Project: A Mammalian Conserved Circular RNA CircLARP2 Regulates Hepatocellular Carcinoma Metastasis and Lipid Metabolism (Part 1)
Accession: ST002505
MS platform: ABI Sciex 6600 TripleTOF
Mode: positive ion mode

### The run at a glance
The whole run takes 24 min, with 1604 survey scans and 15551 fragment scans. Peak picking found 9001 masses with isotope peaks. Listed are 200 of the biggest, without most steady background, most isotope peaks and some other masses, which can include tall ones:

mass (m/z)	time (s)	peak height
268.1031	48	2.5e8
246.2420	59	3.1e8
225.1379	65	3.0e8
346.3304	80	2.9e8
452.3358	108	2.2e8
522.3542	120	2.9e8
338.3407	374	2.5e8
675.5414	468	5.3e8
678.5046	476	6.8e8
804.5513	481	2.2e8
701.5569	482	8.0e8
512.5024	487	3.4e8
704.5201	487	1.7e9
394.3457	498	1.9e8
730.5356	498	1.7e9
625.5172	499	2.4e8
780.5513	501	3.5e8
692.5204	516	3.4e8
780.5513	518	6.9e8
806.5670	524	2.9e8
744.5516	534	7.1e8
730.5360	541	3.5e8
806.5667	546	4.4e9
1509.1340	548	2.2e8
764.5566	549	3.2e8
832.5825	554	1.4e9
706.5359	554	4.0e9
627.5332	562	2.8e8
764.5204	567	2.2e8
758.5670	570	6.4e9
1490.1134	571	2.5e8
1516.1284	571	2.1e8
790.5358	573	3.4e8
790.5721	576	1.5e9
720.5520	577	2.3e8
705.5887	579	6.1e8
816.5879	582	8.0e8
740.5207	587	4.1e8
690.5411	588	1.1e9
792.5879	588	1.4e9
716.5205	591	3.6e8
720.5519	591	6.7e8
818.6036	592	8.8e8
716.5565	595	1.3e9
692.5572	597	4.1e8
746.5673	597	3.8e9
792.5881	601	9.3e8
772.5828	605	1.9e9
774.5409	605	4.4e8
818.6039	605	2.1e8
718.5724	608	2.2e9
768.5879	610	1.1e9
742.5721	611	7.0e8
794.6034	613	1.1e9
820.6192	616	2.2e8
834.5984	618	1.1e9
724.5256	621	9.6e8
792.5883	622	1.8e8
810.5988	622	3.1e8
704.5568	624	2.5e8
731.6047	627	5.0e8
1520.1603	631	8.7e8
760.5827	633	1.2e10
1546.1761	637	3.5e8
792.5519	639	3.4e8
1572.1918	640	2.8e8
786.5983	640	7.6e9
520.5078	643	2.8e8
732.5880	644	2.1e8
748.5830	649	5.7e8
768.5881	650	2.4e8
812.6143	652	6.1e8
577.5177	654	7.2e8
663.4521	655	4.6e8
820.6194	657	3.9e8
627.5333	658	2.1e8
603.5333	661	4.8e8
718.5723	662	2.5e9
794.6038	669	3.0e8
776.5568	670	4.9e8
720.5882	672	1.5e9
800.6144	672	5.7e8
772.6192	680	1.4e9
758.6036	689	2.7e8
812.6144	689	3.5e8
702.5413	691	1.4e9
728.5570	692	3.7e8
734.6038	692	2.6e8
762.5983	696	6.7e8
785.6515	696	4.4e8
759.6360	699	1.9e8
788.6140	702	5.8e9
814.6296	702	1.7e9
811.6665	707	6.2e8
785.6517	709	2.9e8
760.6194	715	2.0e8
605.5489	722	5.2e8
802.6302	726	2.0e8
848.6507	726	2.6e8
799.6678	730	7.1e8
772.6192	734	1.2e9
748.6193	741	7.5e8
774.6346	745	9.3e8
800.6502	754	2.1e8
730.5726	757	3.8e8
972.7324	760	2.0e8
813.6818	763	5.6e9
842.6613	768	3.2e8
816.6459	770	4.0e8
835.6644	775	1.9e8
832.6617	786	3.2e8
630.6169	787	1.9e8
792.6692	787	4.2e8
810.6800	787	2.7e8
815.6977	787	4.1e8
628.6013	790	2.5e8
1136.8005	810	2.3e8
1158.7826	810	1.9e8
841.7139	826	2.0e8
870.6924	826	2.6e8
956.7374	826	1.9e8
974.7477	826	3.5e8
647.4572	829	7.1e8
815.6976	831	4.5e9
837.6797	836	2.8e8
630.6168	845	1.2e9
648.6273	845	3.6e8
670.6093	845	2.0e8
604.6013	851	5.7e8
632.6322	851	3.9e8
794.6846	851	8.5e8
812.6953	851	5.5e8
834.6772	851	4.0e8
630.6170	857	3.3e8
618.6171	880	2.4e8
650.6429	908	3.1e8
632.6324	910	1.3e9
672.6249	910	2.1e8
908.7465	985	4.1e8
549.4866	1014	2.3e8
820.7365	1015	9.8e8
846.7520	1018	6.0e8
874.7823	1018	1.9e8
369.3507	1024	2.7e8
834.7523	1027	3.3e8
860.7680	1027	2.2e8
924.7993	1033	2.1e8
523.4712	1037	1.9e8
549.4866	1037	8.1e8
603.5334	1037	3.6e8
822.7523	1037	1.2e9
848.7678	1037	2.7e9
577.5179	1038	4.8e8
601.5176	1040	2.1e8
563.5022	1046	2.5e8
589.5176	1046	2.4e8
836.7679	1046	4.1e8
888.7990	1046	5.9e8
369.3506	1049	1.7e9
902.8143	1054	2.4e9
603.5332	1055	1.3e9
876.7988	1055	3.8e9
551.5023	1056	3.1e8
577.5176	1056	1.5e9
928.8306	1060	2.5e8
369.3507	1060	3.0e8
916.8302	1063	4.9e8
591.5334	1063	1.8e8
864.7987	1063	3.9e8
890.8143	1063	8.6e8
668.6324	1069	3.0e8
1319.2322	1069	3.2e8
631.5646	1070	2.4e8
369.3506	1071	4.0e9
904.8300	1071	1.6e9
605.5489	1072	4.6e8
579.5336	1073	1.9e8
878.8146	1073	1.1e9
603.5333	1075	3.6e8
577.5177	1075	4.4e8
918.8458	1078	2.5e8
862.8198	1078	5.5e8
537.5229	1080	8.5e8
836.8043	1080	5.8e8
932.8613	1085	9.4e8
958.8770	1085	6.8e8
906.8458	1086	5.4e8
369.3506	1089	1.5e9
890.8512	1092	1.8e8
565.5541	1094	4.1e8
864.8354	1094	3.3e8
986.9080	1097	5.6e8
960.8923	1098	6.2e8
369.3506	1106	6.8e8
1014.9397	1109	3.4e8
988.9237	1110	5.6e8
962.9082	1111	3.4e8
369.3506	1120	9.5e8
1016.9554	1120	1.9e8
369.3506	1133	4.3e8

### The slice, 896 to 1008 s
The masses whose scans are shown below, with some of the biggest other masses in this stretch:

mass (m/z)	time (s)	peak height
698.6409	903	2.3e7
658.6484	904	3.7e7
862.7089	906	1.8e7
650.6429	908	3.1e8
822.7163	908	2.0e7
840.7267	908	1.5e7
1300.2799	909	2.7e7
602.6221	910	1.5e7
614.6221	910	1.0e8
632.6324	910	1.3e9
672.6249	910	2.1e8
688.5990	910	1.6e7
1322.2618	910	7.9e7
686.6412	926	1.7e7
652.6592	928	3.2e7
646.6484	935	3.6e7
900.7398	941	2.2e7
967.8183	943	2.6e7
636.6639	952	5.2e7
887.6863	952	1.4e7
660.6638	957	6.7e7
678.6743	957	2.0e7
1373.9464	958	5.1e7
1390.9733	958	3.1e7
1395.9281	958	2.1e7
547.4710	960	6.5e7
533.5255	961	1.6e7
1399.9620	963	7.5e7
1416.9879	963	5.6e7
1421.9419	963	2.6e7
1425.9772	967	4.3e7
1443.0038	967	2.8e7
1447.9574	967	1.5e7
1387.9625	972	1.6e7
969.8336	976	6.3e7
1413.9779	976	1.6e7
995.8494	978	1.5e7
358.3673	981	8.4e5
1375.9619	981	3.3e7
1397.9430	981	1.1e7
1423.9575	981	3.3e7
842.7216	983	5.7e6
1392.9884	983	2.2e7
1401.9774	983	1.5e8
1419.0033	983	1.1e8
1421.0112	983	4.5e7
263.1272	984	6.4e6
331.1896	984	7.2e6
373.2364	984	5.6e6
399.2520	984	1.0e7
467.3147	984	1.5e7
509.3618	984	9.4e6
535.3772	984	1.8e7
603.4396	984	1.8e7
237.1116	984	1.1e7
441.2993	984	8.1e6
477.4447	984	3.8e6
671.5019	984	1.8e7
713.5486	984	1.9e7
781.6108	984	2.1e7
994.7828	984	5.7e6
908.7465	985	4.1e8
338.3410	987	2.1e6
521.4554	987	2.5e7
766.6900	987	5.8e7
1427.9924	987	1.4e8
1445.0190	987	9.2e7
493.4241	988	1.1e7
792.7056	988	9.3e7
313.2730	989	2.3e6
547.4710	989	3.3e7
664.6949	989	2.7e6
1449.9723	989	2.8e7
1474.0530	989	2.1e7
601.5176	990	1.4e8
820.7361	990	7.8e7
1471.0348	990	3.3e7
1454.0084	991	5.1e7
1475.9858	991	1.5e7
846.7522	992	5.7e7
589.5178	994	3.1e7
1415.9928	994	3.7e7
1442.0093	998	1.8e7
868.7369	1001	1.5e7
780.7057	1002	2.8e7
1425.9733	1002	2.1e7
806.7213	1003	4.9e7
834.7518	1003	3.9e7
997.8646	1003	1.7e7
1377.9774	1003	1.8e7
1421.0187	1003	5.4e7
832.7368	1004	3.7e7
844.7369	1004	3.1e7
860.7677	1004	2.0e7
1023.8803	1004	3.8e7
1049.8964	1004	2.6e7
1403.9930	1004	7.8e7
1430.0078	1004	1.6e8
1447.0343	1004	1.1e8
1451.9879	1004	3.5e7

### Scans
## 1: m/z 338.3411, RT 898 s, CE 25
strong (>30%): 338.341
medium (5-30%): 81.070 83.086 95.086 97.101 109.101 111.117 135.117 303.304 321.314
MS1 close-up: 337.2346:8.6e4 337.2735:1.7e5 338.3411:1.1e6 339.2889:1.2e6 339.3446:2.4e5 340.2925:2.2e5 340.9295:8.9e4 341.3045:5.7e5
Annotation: Composition C22H44NO+; not identified further. Possibly formed in the source.
Fragment ions:
81.070 C6H9+
83.086 C6H11+
95.086 C7H11+
97.101 C7H13+
109.101 C8H13+
111.117 C8H15+
135.117 C10H15+
303.304 C22H39+ (H2O + NH3 lost)
338.341 C22H44NO+ precursor

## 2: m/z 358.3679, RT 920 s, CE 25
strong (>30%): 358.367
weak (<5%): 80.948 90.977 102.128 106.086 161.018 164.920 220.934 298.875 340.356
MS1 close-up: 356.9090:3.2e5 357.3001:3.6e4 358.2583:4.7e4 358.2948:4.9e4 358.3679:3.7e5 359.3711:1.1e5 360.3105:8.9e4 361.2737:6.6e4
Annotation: Fragments with one fitting formula: 106.086 C4H12NO2+, 102.128 C6H16N+.

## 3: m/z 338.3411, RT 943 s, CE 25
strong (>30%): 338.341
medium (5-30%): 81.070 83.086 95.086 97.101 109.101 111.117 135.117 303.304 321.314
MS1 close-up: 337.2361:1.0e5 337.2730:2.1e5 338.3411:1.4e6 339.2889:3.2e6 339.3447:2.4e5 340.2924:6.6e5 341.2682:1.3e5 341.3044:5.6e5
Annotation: Composition C22H44NO+; not identified further. Class: Fatty Acyls.
Fragment ions:
81.070 C6H9+
83.086 C6H11+
95.086 C7H11+
97.101 C7H13+
109.101 C8H13+
111.117 C8H15+
135.117 C10H15+
338.341 C22H44NO+ precursor

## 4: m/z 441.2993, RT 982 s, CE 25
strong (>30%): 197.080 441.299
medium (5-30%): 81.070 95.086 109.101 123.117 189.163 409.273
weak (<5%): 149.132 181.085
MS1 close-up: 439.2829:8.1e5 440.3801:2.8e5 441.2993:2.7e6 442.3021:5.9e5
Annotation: Ion formula probably C28H41O4+.
Fragment ions:
81.070 C6H9+
95.086 C7H11+
109.101 C8H13+
123.117 C9H15+
149.132 C11H17+
181.085 C10H13O3+
189.163 C14H21+
197.080 C10H13O4+
409.273 C27H37O3+ (CH4O lost)
441.299 C28H41O4+ precursor

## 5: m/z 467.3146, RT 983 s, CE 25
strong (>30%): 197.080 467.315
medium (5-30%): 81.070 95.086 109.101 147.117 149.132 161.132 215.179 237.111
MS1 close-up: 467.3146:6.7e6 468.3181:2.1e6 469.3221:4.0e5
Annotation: Composition C30H43O4+; not identified further.
Fragment ions:
81.070 C6H9+
95.086 C7H11+
109.101 C8H13+
147.117 C11H15+
149.132 C11H17+
161.132 C12H17+
197.080 C10H13O4+
215.179 C16H23+
237.111 C13H17O4+
467.315 C30H43O4+ precursor

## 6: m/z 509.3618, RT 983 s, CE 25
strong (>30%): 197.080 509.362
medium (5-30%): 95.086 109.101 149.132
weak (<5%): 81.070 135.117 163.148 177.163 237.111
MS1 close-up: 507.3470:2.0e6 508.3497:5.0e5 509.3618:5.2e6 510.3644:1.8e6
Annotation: Ion formula probably C33H49O4+.
Fragment ions:
81.070 C6H9+
95.086 C7H11+
109.101 C8H13+
135.117 C10H15+
149.132 C11H17+
163.148 C12H19+
177.163 C13H21+
197.080 C10H13O4+
509.362 C33H49O4+ precursor

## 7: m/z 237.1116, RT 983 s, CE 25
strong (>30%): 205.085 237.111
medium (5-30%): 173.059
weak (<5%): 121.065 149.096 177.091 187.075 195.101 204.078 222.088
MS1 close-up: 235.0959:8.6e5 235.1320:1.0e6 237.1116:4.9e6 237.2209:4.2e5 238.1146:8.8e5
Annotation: Composition C13H17O4+; not identified further. Class: Benzopyrans.
Fragment ions:
121.065 C8H9O+ (C5H8O3 lost)
149.096 C10H13O+ (C3H4O3 lost)
173.059 C11H9O2+
177.091 C11H13O2+ (C2H4O2 lost)
187.075 C12H11O2+
195.101 C11H15O3+ (C2H2O lost)
205.085 C12H13O3+ (CH4O lost)
222.088 C12H14O4+•
237.111 C13H17O4+ precursor

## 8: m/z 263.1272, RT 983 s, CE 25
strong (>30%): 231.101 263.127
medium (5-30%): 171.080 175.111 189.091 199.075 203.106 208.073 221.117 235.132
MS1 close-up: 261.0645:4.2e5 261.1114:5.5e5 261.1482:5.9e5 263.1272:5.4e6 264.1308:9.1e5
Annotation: Composition C15H19O4+; not identified further.
Fragment ions:
171.080 C12H11O+ (C3H8O3 lost)
175.111 C12H15O+ (C3H4O3 lost)
189.091 C12H13O2+ (C3H6O2 lost)
199.075 C13H11O2+
203.106 C13H15O2+ (C2H4O2 lost)
208.073 C11H12O4+•
221.117 C13H17O3+ (C2H2O lost)
231.101 C14H15O3+ (CH4O lost)
235.132 C14H19O3+ (CO lost)
263.127 C15H19O4+ precursor

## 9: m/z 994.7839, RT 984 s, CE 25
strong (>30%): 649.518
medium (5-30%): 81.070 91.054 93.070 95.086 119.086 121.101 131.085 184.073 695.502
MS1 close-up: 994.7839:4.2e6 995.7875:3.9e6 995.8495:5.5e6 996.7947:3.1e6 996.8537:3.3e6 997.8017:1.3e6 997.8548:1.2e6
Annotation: Lipid: TG 62:13 (C65H100O6, [M+NH4]+).
Fragment ions:
81.070 C6H9+
91.054 C7H7+
93.070 C7H9+
95.086 C7H11+
119.086 C9H11+
121.101 C9H13+
131.085 C10H11+
649.518 C43H69O4+
695.502 C47H67O4+

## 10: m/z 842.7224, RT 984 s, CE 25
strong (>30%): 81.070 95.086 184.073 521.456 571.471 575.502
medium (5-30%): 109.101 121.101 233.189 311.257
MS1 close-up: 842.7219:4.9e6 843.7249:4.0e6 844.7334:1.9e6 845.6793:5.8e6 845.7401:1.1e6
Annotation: Lipid: TG 50:5 (C53H92O6, [M+NH4]+). Only the total of carbons and double bonds is known.
Fragment ions:
81.070 C6H9+
95.086 C7H11+
109.101 C8H13+
121.101 C9H13+
233.189 C16H25O+
311.257 C19H35O3+
521.456 C33H61O4+
571.471 C37H63O4+
575.502 C37H67O4+

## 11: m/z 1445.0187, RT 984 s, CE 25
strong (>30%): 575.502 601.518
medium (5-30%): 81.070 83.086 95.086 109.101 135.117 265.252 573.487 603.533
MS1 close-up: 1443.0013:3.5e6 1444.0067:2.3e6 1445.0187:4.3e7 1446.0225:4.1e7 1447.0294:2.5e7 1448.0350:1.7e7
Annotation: Composition C79H148NO17P2+; not identified further. Some main peaks are unassigned, so the spectrum may be mixed.

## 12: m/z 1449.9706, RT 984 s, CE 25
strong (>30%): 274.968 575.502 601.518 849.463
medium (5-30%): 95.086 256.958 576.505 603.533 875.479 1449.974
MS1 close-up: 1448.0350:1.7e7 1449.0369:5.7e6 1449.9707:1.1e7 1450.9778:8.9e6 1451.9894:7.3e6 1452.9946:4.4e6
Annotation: Comes out with scan 11, and together they fit one molecule, C79H144O17P2, as [M+NH4]+ there and [M+Na]+ here. The ion is then C79H144NaO17P2+.

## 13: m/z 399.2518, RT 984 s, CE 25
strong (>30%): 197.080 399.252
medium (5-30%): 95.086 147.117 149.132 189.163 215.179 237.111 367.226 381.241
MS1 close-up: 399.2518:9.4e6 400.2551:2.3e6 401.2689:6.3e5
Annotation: Composition C25H35O4+; not identified further.
Fragment ions:
95.086 C7H11+
147.117 C11H15+
149.132 C11H17+
189.163 C14H21+
197.080 C10H13O4+
215.179 C16H23+ (C9H12O4 lost)
237.111 C13H17O4+ (C12H18 lost)
399.252 C25H35O4+ precursor

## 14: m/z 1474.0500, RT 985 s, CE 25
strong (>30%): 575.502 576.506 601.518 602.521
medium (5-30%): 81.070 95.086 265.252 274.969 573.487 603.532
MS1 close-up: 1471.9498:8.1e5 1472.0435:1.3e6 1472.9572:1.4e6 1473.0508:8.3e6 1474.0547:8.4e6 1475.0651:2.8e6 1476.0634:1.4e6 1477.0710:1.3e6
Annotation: Fragments with one fitting formula: 95.086 C7H11+, 81.070 C6H9+.

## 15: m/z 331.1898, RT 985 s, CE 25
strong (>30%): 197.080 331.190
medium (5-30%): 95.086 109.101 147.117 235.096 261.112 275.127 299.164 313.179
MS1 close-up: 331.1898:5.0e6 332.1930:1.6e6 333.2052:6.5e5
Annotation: Composition C20H27O4+; not identified further.
Fragment ions:
95.086 C7H11+
109.101 C8H13+
147.117 C11H15+ (C9H12O4 lost)
197.080 C10H13O4+ (C10H14 lost)
235.096 C13H15O4+ (C7H12 lost)
261.112 C15H17O4+ (C5H10 lost)
275.127 C16H19O4+ (C4H8 lost)
299.164 C19H23O3+ (CH4O lost)
313.179 C20H25O3+ (H2O lost)
331.190 C20H27O4+ precursor

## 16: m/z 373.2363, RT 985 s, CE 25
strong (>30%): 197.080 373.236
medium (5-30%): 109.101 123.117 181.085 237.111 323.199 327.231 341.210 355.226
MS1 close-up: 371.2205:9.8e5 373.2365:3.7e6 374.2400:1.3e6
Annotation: Composition C23H33O4+; not identified further.
Possible structures for C23H32O4 [M+H]+ (probability):
Metachromin T, COc1cc(OC)c2c(c1O)C=CC(C)(CCC1(C)CCC=C(C)C1C)O2 (0.05)
CC=C(CC1=C(C)C(=O)C(OC)=C(OC)C1=O)CC(C)(C)CC=C1CC1C (0.04)
COC1=CC(=O)C(OC)=C(CC2(C)C(C)CCC3(C)C(C)=CCCC32)C1=O (0.03)
other (0.88)
Fragment ions:
109.101 C8H13+
123.117 C9H15+
181.085 C10H13O3+ (C13H20O lost)
197.080 C10H13O4+ (C13H20 lost)
237.111 C13H17O4+ (C10H16 lost)
327.231 C22H31O2+ (CH2O2 lost)
373.236 C23H33O4+ precursor

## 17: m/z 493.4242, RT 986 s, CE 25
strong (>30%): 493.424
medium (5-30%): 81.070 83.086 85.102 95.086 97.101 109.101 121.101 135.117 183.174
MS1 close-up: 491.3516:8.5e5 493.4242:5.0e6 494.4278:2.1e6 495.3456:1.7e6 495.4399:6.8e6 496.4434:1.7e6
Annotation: Composition C31H57O4+; not identified further.
Fragment ions:
81.070 C6H9+
83.086 C6H11+
85.102 C6H13+
95.086 C7H11+
97.101 C7H13+
109.101 C8H13+
121.101 C9H13+
135.117 C10H15+
183.174 C12H23O+
493.424 C31H57O4+ precursor

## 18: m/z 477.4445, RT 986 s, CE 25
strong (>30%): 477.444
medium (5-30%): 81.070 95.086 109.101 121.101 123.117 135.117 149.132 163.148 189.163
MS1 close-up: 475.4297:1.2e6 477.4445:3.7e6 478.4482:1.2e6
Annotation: Level 4: C35H57+.
Fragment ions:
81.070 C6H9+
95.086 C7H11+
109.101 C8H13+
121.101 C9H13+
123.117 C9H15+
135.117 C10H15+
149.132 C11H17+
163.148 C12H19+
189.163 C14H21+
477.444 C35H57+ precursor

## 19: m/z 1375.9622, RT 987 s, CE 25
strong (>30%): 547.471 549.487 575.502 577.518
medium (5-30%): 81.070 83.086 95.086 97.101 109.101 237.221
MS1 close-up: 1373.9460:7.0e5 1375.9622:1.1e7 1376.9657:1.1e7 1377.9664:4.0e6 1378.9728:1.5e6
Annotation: Composition C75H141O17P2+; not identified further. Some main peaks are unassigned, so the spectrum may be mixed.

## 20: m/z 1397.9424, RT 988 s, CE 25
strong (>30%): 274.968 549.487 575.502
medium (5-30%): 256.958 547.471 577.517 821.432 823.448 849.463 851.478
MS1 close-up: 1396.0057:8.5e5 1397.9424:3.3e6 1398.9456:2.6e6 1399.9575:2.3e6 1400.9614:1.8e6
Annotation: Appears at about the same time as scan 19, and together they fit one molecule, C75H140O17P2, as [M+H]+ there and [M+Na]+ here. Tentatively the lipid CL 66:3 (C75H140O17P2, [M+Na]+). Some main peaks are unassigned, so the spectrum may be mixed.

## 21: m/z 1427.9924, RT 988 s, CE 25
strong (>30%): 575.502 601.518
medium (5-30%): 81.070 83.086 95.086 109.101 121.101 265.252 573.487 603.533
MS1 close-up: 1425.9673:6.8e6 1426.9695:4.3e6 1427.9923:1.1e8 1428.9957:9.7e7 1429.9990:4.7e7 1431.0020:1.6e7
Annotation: Appears at about the same time as scan 11, and together they fit one molecule, C79H144O17P2, as [M+NH4]+ there and [M+H]+ here. So this ion is probably C79H145O17P2+.

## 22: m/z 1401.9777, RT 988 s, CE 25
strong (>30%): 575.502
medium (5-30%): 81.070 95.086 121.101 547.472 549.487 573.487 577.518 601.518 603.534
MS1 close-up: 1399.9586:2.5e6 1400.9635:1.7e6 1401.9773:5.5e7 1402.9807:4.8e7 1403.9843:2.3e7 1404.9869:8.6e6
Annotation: Ion formula probably C77H143O17P2+. Some main peaks are unassigned, so the spectrum may be mixed.

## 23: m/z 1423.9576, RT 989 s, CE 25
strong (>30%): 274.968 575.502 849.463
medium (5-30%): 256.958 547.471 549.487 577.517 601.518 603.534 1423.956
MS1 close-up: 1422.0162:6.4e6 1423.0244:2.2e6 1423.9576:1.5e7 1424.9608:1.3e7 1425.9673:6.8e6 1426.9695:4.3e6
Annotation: Appears at about the same time as scan 22, and together they fit one molecule, C77H142O17P2, as [M+H]+ there and [M+Na]+ here. That would make the ion C77H142NaO17P2+.

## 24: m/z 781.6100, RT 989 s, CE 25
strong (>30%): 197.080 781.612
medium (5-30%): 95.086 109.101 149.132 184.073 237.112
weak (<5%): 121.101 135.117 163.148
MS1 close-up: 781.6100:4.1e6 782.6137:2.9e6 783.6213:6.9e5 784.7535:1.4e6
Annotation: Fragments with one fitting formula: 149.132 C11H17+, 109.101 C8H13+, 95.086 C7H11+.

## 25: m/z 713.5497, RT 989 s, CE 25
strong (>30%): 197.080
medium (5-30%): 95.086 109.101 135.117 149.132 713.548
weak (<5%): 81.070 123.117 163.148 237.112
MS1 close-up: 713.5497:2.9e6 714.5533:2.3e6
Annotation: Ion formula probably C48H73O4+.
Fragment ions:
81.070 C6H9+
95.086 C7H11+
109.101 C8H13+
123.117 C9H15+
135.117 C10H15+
149.132 C11H17+
163.148 C12H19+
197.080 C10H13O4+
237.112 C13H17O4+
713.548 C48H73O4+ precursor

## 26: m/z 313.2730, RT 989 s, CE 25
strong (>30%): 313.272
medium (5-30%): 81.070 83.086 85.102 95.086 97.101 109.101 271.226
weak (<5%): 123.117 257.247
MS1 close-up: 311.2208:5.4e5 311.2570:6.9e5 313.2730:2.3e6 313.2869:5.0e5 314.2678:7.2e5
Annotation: Composition C19H37O3+; not identified further. Possibly formed in the source.
Fragment ions:
81.070 C6H9+
83.086 C6H11+
85.102 C6H13+
95.086 C7H11+
97.101 C7H13+
109.101 C8H13+
123.117 C9H15+ (C10H22O3 lost)
257.247 C16H33O2+ (C3H4O lost)
313.272 C19H37O3+ precursor

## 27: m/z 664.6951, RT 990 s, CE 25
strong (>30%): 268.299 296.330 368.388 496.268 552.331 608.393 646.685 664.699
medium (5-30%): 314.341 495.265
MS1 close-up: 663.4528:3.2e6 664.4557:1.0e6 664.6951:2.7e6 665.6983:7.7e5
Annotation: Likely formula C44H89NO2 ([M+H]+, ion C44H90NO2+).
Fragment ions:
268.299 C18H38N+
296.330 C20H42N+
368.388 C24H50NO+
646.685 C44H88NO+ (H2O lost)
664.699 C44H90NO2+ precursor

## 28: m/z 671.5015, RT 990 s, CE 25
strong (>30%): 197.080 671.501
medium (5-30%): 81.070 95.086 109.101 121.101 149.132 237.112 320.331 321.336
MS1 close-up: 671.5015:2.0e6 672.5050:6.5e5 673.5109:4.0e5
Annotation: Fragments with one fitting formula: 121.101 C9H13+, 109.101 C8H13+, 95.086 C7H11+, 81.070 C6H9+.

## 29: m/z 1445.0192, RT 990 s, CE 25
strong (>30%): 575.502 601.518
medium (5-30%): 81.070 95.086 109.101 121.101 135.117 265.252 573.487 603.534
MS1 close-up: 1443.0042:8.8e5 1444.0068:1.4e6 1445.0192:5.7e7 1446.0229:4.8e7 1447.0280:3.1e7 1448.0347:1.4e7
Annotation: Composition C79H148NO17P2+; not identified further. Some main peaks are unassigned, so the spectrum may be mixed.

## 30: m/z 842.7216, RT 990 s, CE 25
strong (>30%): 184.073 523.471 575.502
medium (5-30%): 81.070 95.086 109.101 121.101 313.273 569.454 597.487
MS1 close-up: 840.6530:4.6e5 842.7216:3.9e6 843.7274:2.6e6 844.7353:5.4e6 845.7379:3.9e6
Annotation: Fragments with one fitting formula: 121.101 C9H13+, 109.101 C8H13+, 95.086 C7H11+, 81.070 C6H9+.

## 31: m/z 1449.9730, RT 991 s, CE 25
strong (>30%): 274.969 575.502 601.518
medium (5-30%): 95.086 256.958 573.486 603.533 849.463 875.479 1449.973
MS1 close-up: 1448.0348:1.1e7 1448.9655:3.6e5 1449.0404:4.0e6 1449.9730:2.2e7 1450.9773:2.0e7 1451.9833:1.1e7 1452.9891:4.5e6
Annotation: Comes out with scan 11, and the two masses fit one molecule, C79H144O17P2, as [M+NH4]+ there and [M+Na]+ here. That would make the ion C79H144NaO17P2+.

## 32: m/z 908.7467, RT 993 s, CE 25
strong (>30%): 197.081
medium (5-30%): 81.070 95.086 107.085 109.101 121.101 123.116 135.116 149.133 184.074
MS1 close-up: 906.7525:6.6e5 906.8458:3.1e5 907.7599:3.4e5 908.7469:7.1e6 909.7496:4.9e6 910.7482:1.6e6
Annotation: Fragments with one fitting formula: 149.133 C11H17+, 135.116 C10H15+, 121.101 C9H13+, 109.101 C8H13+, 107.085 C8H11+, 95.086 C7H11+, 81.070 C6H9+.

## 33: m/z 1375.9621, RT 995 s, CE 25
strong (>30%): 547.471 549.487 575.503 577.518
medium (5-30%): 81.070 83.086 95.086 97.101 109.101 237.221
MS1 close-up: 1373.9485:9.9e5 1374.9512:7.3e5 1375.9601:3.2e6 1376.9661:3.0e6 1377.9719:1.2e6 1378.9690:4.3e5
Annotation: Appears at about the same time as scan 20, and together they fit one molecule, C75H140O17P2, as [M+Na]+ there and [M+H]+ here. That would make the ion C75H141O17P2+.

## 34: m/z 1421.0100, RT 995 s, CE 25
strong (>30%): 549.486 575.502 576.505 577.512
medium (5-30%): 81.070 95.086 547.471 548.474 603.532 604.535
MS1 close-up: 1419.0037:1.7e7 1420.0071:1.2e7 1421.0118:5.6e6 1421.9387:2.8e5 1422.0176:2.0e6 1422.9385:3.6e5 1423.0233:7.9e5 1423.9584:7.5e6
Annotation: Composition C77H146NO17P2+; not identified further. What was isolated is the M+2 isotope of that ion.

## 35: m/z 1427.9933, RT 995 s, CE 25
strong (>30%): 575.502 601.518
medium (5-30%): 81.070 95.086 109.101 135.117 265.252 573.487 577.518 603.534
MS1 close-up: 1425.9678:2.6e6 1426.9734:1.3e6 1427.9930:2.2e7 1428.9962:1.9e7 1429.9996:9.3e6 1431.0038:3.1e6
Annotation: Comes out with scan 11, and the two masses fit one molecule, C79H144O17P2, as [M+NH4]+ there and [M+H]+ here. That would make the ion C79H145O17P2+.

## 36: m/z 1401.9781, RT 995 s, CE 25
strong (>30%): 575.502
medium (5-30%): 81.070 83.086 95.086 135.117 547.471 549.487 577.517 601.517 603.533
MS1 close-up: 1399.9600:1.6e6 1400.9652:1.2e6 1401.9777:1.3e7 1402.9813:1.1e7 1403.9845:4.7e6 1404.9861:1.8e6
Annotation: Ion formula probably C77H143O17P2+. Some main peaks are unassigned, so the spectrum may be mixed.

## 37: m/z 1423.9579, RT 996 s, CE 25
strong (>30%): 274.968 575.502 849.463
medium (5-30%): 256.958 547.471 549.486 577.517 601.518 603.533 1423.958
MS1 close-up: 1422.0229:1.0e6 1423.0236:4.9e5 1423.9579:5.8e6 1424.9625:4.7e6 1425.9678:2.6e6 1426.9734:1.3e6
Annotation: Comes out with scan 22, and together they fit one molecule, C77H142O17P2, as [M+H]+ there and [M+Na]+ here. Tentatively the lipid CL 68:4 (C77H142O17P2, [M+Na]+). Some main peaks are unassigned, so the spectrum may be mixed.

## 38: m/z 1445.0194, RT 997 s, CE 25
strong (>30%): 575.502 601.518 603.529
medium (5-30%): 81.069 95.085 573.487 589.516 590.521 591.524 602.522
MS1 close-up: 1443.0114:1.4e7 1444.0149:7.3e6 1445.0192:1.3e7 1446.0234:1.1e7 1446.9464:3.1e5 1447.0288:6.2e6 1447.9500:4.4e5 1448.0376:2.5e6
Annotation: Composition C79H148NO17P2+; not identified further. Some main peaks are unassigned, so the spectrum may be mixed.

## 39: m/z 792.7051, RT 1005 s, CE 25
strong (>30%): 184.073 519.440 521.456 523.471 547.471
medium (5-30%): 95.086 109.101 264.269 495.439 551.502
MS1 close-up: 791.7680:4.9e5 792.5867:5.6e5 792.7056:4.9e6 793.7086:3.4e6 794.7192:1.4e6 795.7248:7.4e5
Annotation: triacylglycerol; TG 46:2; C49H90O6; [M+NH4]+. Sum composition; the individual chains are not resolved.
Fragment ions:
95.086 C7H11+
109.101 C8H13+
264.269 C18H34N+
519.440 C33H59O4+
521.456 C33H61O4+
523.471 C33H63O4+
547.471 C35H63O4+
551.502 C35H67O4+

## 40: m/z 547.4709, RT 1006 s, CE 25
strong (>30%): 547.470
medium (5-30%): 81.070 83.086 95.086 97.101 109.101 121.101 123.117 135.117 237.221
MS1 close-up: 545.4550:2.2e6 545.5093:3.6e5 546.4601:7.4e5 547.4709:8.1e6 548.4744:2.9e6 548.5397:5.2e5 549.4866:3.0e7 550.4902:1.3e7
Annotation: Composition C35H63O4+; not identified further.
Fragment ions:
81.070 C6H9+
83.086 C6H11+
95.086 C7H11+
97.101 C7H13+
109.101 C8H13+
121.101 C9H13+
123.117 C9H15+
135.117 C10H15+
237.221 C16H29O+
547.470 C35H63O4+ precursor

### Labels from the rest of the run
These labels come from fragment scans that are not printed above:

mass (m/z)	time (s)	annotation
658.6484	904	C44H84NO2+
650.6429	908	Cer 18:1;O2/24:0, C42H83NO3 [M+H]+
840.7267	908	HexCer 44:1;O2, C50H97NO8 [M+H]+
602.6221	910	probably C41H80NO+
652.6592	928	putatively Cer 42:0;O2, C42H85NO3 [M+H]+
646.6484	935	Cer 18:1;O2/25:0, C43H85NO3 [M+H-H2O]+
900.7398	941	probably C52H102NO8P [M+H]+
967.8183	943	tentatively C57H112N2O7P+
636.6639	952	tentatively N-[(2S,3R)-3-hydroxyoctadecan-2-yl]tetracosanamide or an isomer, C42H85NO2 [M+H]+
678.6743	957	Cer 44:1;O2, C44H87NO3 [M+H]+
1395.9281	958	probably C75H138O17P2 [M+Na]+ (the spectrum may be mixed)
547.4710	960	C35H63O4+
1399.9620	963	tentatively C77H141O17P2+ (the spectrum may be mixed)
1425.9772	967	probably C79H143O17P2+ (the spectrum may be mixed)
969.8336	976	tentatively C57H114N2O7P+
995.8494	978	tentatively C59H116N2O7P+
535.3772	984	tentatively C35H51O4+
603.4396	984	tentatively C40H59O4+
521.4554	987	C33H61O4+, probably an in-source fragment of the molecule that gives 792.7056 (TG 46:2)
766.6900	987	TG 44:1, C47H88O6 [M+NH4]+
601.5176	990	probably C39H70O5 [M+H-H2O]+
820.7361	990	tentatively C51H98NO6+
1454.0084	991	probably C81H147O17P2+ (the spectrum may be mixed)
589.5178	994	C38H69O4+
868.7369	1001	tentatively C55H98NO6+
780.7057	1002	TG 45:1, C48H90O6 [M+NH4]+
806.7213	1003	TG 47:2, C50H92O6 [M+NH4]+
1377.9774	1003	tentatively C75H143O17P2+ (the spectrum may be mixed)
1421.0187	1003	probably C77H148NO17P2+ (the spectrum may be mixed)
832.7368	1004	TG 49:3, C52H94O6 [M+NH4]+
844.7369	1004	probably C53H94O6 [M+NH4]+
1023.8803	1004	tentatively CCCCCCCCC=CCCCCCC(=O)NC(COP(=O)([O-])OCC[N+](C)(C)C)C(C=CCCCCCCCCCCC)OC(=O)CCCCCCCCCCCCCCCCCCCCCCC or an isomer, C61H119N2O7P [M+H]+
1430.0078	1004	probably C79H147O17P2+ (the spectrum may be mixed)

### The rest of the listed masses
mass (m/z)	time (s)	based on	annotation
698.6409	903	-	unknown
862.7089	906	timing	probably [M+Na]+ of the molecule that gives 840.7267 (HexCer 44:1;O2)
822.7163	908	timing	probably [M+H-H2O]+ of the molecule that gives 840.7267 (HexCer 44:1;O2)
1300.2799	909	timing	probably [2M+H]+ of the molecule that gives 650.6429 (Cer 18:1;O2/24:0)
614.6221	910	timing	probably [M+H-2H2O]+ of the molecule that gives 650.6429 (Cer 18:1;O2/24:0)
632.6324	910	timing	probably [M+H-H2O]+ of the molecule that gives 650.6429 (Cer 18:1;O2/24:0)
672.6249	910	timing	probably [M+Na]+ of the molecule that gives 650.6429 (Cer 18:1;O2/24:0)
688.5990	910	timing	probably [M+K]+ of the molecule that gives 650.6429 (Cer 18:1;O2/24:0)
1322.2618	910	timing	probably [2M+Na]+ of the molecule that gives 650.6429 (Cer 18:1;O2/24:0)
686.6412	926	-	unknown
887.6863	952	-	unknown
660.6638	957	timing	probably [M+H-H2O]+ of the molecule that gives 678.6743 (Cer 44:1;O2)
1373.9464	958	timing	probably [M+H]+ of the molecule that gives 1395.9281 (C75H138O17P2)
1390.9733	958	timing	probably [M+NH4]+ of the molecule that gives 1395.9281 (C75H138O17P2)
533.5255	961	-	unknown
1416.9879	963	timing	probably [M+NH4]+ of the molecule that gives 1399.9620 (tentatively C77H140O17P2)
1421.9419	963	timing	probably [M+Na]+ of the molecule that gives 1399.9620 (tentatively C77H140O17P2)
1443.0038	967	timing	probably [M+NH4]+ of the molecule that gives 1425.9772 (C79H142O17P2)
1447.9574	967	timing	probably [M+Na]+ of the molecule that gives 1425.9772 (C79H142O17P2)
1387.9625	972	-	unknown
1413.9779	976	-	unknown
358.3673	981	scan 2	unknown
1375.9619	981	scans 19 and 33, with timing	probably [M+H]+ of the molecule that gives 1397.9430 (tentatively CL 66:3)
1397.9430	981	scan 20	tentatively CL 66:3, C75H140O17P2 [M+Na]+ (the spectrum may be mixed)
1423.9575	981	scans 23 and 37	tentatively CL 68:4, C77H142O17P2 [M+Na]+ (the spectrum may be mixed)
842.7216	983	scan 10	TG 50:5, C53H92O6 [M+NH4]+
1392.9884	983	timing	probably [M+NH4]+ of the molecule that gives 1397.9430 (tentatively CL 66:3)
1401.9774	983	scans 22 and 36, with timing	probably [M+H]+ of the molecule that gives 1423.9575 (tentatively CL 68:4)
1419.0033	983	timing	probably [M+NH4]+ of the molecule that gives 1423.9575 (tentatively CL 68:4)
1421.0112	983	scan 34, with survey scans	probably an isotope peak of 1419.0033
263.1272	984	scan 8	C15H19O4+
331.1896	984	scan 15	C20H27O4+
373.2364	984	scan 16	C23H33O4+
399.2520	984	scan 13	C25H35O4+
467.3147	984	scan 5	C30H43O4+
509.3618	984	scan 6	tentatively C33H49O4+
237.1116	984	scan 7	C13H17O4+
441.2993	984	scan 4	tentatively C28H41O4+
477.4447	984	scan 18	C35H57+
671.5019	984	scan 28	unknown
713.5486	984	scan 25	tentatively C48H73O4+
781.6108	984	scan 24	unknown
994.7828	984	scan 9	TG 62:13, C65H100O6 [M+NH4]+
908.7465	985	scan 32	unknown
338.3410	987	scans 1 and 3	C22H44NO+
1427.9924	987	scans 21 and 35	probably C79H145O17P2+ (the spectrum may be mixed), which with 1449.9723 and 1445.0190 fits [M+H]+ of C79H144O17P2
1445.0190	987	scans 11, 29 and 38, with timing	probably [M+NH4]+ of the molecule that gives 1427.9924 (C79H144O17P2)
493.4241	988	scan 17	C31H57O4+
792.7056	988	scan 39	TG 46:2, C49H90O6 [M+NH4]+
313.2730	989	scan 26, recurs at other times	C19H37O3+ (perhaps background, or a peak's tail)
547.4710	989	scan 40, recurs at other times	C35H63O4+ (perhaps background, or a peak's tail)
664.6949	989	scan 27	probably C44H89NO2 [M+H]+
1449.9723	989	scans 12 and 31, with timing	probably [M+Na]+ of the molecule that gives 1427.9924 (C79H144O17P2)
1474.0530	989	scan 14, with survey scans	probably an isotope peak of 1473.0472
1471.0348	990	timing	probably [M+NH4]+ of the molecule that gives 1454.0084 (C81H146O17P2)
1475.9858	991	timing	probably [M+Na]+ of the molecule that gives 1454.0084 (C81H146O17P2)
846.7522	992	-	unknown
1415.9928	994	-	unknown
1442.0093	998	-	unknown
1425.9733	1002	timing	probably [M+Na]+ of the molecule that gives 1421.0187 (C77H144O17P2)
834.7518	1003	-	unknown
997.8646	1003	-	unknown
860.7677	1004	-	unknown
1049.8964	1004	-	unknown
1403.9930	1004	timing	probably [M+H]+ of the molecule that gives 1421.0187 (C77H144O17P2)
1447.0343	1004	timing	probably [M+NH4]+ of the molecule that gives 1430.0078 (C79H146O17P2)
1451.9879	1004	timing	probably [M+Na]+ of the molecule that gives 1430.0078 (C79H146O17P2)

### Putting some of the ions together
- At 908 s, 7 masses probably come from one molecule, Cer 18:1;O2/24:0 (C42H83NO3): 650.6429 [M+H]+, 672.6249 [M+Na]+, 688.5990 [M+K]+, 632.6324 [M+H-H2O]+, 614.6221 [M+H-2H2O]+, 1300.2799 [2M+H]+ and 1322.2618 [2M+Na]+.
- At 908 s, 3 masses probably come from one molecule, HexCer 44:1;O2 (C50H97NO8): 840.7267 [M+H]+, 862.7089 [M+Na]+ and 822.7163 [M+H-H2O]+.
- At 957 s, 2 masses probably come from one molecule, Cer 44:1;O2 (C44H87NO3): 678.6743 [M+H]+ and 660.6638 [M+H-H2O]+.
- At 958 s, 3 masses probably come from one molecule, C75H138O17P2: 1395.9281 [M+Na]+, 1373.9464 [M+H]+ and 1390.9733 [M+NH4]+.
- At 963 s, 3 masses probably come from one molecule, C77H140O17P2: 1399.9620 [M+H]+, 1421.9419 [M+Na]+ and 1416.9879 [M+NH4]+.
- At 967 s, 3 masses probably come from one molecule, C79H142O17P2: 1425.9772 [M+H]+, 1447.9574 [M+Na]+ and 1443.0038 [M+NH4]+.
- At 981 s, 3 masses probably come from one molecule, tentatively CL 68:4 (C77H142O17P2): 1423.9575 [M+Na]+, 1401.9774 [M+H]+ and 1419.0033 [M+NH4]+.
- At 981 s, 3 masses probably come from one molecule, tentatively CL 66:3 (C75H140O17P2): 1397.9430 [M+Na]+, 1375.9619 [M+H]+ and 1392.9884 [M+NH4]+.
- At 987 s, 3 masses probably come from one molecule, C79H144O17P2: 1427.9924 [M+H]+, 1449.9723 [M+Na]+ and 1445.0190 [M+NH4]+.
- At 988 s, 2 masses probably come from one molecule, TG 46:2 (C49H90O6): 792.7056 [M+NH4]+ and 521.4554 fragment.
- At 991 s, 3 masses probably come from one molecule, C81H146O17P2: 1454.0084 [M+H]+, 1475.9858 [M+Na]+ and 1471.0348 [M+NH4]+.
- At 1003 s, 3 masses probably come from one molecule, C77H144O17P2: 1421.0187 [M+NH4]+, 1403.9930 [M+H]+ and 1425.9733 [M+Na]+.
- At 1004 s, 3 masses probably come from one molecule, C79H146O17P2: 1430.0078 [M+H]+, 1451.9879 [M+Na]+ and 1447.0343 [M+NH4]+.